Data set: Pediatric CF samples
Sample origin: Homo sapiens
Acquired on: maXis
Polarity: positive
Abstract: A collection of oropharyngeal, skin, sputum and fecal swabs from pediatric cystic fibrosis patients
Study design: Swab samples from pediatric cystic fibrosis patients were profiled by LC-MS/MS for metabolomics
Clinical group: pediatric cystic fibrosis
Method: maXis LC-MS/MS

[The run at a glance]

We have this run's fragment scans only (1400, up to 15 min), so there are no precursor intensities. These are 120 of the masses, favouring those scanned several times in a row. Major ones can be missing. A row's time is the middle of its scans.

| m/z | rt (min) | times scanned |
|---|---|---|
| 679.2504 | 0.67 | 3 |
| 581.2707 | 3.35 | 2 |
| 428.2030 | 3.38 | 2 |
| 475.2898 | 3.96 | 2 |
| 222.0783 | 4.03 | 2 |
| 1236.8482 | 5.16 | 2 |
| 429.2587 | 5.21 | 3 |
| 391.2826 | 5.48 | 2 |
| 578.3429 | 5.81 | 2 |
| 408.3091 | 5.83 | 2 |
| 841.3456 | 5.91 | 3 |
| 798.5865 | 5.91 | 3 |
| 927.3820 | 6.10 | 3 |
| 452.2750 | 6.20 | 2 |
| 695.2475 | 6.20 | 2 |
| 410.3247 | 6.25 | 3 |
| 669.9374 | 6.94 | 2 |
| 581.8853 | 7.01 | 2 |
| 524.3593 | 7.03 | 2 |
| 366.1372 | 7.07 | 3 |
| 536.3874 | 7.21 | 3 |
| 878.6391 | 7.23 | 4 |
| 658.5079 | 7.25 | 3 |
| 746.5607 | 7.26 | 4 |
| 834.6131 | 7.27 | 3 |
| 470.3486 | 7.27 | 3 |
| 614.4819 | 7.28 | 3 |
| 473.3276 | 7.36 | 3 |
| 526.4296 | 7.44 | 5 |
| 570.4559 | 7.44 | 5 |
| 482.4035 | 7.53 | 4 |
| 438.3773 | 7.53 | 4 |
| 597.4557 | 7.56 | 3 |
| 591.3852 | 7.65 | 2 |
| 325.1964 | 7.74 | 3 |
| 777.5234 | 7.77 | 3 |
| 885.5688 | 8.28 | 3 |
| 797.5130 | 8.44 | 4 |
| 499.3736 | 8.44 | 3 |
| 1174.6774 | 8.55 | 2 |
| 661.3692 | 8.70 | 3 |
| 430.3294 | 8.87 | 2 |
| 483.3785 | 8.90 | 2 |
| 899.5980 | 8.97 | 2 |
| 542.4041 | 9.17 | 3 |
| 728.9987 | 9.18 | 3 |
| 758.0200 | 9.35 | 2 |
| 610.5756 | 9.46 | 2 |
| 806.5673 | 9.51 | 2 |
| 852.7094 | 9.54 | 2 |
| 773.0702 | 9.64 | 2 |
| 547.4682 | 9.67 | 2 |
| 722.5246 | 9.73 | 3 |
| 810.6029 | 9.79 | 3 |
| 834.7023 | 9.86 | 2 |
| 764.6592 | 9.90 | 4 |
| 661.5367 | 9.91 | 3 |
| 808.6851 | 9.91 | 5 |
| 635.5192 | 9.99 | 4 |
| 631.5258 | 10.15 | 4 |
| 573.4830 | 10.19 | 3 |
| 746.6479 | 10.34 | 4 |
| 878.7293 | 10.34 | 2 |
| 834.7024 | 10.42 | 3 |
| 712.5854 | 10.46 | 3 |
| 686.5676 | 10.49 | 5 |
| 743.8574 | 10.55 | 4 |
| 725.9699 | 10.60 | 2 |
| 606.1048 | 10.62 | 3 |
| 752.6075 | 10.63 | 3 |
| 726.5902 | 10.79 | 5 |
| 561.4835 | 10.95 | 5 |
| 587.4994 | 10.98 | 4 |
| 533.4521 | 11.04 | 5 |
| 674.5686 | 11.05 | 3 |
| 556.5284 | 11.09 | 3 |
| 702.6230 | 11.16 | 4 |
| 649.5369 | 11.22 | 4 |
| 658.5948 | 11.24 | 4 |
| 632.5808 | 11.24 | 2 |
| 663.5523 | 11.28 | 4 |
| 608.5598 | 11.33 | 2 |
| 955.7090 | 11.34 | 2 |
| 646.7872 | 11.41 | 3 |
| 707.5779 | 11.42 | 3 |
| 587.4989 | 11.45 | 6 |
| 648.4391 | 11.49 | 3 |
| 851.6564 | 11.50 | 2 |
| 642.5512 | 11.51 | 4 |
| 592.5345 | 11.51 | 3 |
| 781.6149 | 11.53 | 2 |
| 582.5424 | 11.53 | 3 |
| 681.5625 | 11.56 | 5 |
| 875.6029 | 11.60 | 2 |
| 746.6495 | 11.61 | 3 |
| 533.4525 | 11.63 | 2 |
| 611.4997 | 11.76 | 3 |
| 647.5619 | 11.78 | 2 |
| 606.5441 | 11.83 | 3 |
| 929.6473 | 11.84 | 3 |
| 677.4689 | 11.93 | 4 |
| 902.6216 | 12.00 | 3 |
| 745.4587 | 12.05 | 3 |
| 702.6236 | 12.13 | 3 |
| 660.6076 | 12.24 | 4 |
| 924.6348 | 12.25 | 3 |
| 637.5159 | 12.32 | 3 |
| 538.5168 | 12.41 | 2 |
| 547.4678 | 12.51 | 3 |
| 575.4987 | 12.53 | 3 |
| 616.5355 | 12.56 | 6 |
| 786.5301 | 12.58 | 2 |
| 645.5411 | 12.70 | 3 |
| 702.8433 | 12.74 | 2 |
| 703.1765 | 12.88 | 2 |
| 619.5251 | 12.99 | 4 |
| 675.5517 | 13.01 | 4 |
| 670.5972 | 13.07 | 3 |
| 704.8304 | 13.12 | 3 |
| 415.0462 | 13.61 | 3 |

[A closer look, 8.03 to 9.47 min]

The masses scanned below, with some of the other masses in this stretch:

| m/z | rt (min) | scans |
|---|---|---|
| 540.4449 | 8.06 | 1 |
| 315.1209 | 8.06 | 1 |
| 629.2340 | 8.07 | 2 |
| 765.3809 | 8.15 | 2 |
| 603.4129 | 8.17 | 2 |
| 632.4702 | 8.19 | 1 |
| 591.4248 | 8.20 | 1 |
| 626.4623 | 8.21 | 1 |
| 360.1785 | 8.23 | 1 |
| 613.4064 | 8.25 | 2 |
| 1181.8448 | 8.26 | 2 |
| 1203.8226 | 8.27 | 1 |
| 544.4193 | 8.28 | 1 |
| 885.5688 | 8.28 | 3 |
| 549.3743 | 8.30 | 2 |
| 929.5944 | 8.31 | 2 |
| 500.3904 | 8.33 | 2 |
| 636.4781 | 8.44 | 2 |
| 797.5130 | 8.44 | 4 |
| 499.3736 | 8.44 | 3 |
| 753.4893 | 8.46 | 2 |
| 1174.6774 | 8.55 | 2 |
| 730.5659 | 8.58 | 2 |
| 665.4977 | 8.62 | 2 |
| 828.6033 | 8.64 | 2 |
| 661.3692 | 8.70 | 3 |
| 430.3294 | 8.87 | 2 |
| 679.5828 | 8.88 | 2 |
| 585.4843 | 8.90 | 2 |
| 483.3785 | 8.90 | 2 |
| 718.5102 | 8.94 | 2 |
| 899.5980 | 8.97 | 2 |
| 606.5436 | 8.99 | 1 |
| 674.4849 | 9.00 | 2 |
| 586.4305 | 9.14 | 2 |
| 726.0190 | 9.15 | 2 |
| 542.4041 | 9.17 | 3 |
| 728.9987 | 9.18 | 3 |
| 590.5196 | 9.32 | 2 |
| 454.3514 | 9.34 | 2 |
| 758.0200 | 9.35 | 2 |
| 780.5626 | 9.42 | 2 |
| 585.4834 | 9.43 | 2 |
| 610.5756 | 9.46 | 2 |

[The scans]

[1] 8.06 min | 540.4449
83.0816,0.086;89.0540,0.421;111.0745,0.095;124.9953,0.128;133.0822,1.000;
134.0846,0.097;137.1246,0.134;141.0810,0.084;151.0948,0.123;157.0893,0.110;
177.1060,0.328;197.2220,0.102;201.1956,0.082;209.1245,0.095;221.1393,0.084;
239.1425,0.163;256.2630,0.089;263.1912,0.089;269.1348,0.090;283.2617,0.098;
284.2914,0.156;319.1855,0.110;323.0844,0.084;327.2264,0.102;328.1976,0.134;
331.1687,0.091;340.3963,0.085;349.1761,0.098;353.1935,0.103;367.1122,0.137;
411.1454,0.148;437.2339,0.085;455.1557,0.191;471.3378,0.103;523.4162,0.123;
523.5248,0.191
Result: Likely formula C28H58O8 ([M+NH4]+, ion C28H62NO8+). Some main peaks are unassigned, so the spectrum may be mixed.

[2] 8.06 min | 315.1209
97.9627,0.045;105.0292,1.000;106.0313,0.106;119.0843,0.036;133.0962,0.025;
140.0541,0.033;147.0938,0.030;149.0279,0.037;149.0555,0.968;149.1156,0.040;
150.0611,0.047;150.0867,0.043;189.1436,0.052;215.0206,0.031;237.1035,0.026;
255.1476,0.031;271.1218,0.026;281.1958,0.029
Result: Composition C18H19O5+; not identified further. This scan alone may not settle the call. Some main peaks are unassigned, so the spectrum may be mixed.

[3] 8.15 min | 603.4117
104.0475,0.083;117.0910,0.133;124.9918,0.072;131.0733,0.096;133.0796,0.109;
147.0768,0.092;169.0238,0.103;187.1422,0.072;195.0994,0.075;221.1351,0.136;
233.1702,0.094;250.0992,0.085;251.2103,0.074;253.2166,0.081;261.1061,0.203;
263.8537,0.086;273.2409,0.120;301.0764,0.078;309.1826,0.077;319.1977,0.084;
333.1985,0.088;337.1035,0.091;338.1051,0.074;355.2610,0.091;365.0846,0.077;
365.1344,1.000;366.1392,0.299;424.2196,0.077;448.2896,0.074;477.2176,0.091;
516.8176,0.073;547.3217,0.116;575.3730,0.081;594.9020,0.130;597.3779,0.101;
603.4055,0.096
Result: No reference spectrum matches. No confident formula. Low-mass fragments fit 169.0238 C6H5N2O4+, 117.0910 C6H13O2+.

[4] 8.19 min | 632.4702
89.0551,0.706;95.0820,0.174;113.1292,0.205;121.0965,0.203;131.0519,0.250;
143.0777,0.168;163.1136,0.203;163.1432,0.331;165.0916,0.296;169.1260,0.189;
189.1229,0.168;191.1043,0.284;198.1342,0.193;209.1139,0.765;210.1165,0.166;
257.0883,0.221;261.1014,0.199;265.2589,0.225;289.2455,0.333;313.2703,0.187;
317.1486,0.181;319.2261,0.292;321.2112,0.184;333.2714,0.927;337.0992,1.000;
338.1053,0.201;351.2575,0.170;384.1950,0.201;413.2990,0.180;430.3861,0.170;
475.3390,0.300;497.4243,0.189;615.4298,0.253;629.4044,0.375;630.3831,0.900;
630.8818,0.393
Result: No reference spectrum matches. No confident formula. Low-mass fragments fit 163.1432 C7H19N2O2+, 121.0965 C4H13N2O2+.

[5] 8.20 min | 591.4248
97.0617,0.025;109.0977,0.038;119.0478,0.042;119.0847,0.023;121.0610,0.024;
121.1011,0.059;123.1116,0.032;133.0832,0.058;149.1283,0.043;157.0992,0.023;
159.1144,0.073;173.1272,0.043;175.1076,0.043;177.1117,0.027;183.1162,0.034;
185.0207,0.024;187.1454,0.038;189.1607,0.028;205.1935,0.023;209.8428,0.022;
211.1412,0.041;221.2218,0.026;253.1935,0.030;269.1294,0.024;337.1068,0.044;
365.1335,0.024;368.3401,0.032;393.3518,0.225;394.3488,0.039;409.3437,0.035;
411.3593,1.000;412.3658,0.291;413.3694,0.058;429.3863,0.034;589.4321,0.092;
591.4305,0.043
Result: Ion formula probably C35H59O7+. (p = 0.85).
Ranked candidates for C35H58O7 [M+H]+: CC1(C)CCC2(C)CCC3C(=CCC4C3(C)CCC3C(C)(CO)C(OC5OC(CO)C(O)C(O)C5O)CCC34C)C2C1 0.10; other 0.90
Annotated peaks: 121.1011 C9H13+; 393.3518 C29H45+; 411.3593 C29H47O+; 591.4305 C35H59O7+ precursor

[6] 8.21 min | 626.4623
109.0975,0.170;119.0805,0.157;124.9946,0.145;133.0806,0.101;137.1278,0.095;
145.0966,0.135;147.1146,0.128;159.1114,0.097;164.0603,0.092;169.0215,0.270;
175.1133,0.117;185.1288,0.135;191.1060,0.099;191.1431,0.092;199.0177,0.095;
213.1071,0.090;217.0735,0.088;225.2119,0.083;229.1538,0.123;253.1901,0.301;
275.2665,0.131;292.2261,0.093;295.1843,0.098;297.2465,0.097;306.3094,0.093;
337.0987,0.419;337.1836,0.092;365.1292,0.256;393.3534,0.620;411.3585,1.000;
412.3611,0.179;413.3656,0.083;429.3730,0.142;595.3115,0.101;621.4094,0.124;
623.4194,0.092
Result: Ion formula probably C35H64NO8+. This scan alone may not settle the call. Some main peaks are unassigned, so the spectrum may be mixed.

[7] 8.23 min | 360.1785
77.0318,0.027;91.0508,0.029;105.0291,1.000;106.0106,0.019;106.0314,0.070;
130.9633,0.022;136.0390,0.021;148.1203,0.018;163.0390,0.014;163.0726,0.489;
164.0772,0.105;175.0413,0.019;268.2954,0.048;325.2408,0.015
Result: Ion formula probably C20H26NO5+. Another ion of the same compound would help confirm this. Some main peaks are unassigned, so the spectrum may be mixed.

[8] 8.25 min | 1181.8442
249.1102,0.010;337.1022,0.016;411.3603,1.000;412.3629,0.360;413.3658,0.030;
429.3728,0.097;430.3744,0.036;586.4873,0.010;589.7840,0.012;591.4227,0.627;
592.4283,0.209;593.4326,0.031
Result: Composition C70H117O14+; not identified further. Some main peaks are unassigned, so the spectrum may be mixed.

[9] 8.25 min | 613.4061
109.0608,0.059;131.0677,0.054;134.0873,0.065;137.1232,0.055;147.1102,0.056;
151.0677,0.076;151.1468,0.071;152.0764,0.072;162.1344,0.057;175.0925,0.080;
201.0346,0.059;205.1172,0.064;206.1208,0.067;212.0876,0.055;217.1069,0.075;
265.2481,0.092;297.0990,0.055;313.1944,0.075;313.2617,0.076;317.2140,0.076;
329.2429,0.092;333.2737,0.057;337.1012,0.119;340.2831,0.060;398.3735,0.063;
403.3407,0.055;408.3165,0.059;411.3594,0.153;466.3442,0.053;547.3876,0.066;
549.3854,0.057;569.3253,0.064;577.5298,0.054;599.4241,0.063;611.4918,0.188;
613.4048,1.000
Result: Ion formula probably C35H58NaO7+. This scan alone may not settle the call.

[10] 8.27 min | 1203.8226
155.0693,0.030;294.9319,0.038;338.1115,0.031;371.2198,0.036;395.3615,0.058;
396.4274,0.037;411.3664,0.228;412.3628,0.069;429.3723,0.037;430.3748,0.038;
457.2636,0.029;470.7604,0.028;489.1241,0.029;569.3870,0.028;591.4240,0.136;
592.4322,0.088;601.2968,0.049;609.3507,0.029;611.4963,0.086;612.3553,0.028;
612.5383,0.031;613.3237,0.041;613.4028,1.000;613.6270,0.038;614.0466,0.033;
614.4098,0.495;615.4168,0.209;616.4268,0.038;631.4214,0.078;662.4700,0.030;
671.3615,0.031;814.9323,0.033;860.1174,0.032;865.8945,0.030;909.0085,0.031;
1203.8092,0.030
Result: Composition C70H116NaO14+; not identified further. Another ion of the same compound would help confirm this. Some main peaks are unassigned, so the spectrum may be mixed.

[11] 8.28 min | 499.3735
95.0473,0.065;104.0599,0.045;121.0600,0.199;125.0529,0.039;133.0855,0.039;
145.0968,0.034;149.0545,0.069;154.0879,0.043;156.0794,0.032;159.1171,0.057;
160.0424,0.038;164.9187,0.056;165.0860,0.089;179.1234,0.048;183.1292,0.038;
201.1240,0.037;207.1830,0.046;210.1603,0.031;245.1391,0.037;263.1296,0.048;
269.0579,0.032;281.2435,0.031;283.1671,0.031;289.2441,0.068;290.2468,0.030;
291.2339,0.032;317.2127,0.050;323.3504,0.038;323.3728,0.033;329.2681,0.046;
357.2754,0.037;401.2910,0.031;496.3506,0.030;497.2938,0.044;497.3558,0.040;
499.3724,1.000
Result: Ion formula probably C30H52NaO4+. This scan alone may not settle the call.

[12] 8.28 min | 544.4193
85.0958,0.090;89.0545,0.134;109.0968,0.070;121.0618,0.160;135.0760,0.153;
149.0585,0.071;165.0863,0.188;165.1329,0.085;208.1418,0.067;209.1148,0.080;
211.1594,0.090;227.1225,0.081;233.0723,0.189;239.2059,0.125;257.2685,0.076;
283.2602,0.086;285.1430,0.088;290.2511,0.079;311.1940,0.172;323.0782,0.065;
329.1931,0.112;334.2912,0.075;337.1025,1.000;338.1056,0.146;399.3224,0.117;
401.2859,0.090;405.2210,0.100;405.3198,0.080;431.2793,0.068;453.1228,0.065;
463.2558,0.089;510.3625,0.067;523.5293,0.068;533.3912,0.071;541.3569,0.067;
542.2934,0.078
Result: Ion formula probably C30H58NO7+. This scan alone may not settle the call. Some main peaks are unassigned, so the spectrum may be mixed.

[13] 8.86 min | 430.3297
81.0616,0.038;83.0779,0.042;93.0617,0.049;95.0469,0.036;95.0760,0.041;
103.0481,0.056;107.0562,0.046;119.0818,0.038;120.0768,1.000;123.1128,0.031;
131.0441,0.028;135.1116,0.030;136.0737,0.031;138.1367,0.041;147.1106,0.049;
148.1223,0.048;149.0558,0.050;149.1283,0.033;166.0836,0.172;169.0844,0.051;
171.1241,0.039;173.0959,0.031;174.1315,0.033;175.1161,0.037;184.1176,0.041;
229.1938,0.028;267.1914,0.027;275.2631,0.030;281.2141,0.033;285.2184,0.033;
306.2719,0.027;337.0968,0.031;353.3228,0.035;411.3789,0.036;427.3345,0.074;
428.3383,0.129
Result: Composition C27H44NO3+; not identified further. (p = 0.99)

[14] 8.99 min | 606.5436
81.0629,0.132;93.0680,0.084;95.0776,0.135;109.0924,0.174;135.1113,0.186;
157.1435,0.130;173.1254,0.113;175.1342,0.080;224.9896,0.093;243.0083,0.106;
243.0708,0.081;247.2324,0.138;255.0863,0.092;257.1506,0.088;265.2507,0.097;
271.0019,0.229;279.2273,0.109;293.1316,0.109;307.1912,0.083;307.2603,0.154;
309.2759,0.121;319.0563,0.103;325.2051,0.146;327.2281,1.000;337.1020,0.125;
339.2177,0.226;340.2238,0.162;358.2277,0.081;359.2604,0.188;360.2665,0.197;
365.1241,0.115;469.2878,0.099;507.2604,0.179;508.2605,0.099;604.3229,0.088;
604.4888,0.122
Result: Ion formula probably C38H72NO4+. Some main peaks are unassigned, so the spectrum may be mixed.

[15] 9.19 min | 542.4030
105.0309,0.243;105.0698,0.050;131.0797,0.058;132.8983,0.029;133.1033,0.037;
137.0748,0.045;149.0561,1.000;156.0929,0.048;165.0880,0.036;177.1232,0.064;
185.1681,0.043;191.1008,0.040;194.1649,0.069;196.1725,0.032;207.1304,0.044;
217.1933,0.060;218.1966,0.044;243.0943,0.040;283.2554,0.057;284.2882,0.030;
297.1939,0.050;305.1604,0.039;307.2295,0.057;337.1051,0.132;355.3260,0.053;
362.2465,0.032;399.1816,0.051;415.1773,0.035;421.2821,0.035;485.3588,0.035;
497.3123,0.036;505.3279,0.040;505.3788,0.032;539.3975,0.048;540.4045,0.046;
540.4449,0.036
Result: Ion formula probably C30H56NO7+. Some main peaks are unassigned, so the spectrum may be mixed.

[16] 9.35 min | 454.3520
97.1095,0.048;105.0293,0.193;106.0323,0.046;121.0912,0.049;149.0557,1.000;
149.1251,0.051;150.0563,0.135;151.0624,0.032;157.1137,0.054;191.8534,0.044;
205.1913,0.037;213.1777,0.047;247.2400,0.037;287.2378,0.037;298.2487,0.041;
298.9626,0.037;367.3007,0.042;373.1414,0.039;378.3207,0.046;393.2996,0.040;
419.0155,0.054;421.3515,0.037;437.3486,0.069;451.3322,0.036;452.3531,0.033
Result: Ion formula probably C26H48NO5+. Some main peaks are unassigned, so the spectrum may be mixed.

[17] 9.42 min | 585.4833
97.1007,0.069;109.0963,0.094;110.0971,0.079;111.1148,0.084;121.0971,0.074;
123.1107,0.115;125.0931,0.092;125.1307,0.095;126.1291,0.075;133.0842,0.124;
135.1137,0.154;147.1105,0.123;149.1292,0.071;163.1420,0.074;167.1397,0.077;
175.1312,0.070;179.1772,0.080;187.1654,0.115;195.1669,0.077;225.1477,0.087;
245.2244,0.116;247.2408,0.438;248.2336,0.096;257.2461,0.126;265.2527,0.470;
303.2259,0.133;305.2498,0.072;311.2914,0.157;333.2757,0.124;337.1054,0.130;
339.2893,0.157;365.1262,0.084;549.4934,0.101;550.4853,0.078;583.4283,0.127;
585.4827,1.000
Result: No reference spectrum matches. No confident formula. Low-mass fragments fit 121.0971 C4H13N2O2+, 97.1007 C7H13+.

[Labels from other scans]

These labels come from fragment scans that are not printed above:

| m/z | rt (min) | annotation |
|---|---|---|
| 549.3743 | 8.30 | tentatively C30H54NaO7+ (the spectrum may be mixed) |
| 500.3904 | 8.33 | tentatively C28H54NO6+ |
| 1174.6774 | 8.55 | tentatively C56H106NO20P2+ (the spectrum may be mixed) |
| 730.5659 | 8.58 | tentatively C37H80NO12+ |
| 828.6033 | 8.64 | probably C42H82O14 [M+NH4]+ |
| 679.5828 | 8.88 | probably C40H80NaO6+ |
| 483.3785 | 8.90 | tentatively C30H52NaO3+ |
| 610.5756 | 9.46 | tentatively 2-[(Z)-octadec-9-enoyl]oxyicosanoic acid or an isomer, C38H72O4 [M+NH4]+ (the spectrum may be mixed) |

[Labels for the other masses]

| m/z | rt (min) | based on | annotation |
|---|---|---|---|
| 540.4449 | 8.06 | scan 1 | probably C28H58O8 [M+NH4]+ (the spectrum may be mixed) |
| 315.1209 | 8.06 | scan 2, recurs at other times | probably C18H19O5+ (the spectrum may be mixed) (perhaps background, or a peak's tail) |
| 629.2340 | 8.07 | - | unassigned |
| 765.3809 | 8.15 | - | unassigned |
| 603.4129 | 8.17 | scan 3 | unassigned |
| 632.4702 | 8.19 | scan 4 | unassigned |
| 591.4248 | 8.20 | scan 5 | tentatively C35H59O7+ |
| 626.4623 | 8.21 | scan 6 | tentatively C35H64NO8+ (the spectrum may be mixed) |
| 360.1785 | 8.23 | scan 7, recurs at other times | tentatively C20H26NO5+ (the spectrum may be mixed) (perhaps background, or a peak's tail) |
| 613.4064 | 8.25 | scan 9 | tentatively C35H58NaO7+ |
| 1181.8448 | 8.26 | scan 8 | probably C70H117O14+ (the spectrum may be mixed) |
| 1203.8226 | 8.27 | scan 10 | probably C70H116NaO14+ (the spectrum may be mixed) |
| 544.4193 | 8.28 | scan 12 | tentatively C30H58NO7+ (the spectrum may be mixed) |
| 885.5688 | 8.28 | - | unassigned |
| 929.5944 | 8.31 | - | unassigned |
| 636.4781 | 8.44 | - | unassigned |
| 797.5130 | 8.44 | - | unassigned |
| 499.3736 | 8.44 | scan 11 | tentatively C30H52NaO4+ |
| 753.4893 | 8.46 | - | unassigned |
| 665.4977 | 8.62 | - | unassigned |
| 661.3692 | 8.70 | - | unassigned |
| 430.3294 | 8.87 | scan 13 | C27H44NO3+ |
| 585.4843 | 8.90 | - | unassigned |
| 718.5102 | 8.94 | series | probably an ethoxylated polymer, in a series 44.026 Da apart in neutral mass |
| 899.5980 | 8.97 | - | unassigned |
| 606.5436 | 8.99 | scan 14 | tentatively C38H72NO4+ (the spectrum may be mixed) |
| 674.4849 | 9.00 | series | probably an ethoxylated polymer, in a series 44.026 Da apart in neutral mass |
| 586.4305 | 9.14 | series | probably an ethoxylated polymer, in a series 44.026 Da apart in neutral mass |
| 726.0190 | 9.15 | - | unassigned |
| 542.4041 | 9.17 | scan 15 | tentatively C30H56NO7+ (the spectrum may be mixed), in a PEG-type series, so probably a contaminant |
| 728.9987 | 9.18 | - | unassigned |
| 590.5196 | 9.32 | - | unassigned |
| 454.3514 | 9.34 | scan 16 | tentatively C26H48NO5+ (the spectrum may be mixed), in a PEG-type series, so probably a contaminant |
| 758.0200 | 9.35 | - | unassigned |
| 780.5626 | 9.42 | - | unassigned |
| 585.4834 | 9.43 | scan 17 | unassigned |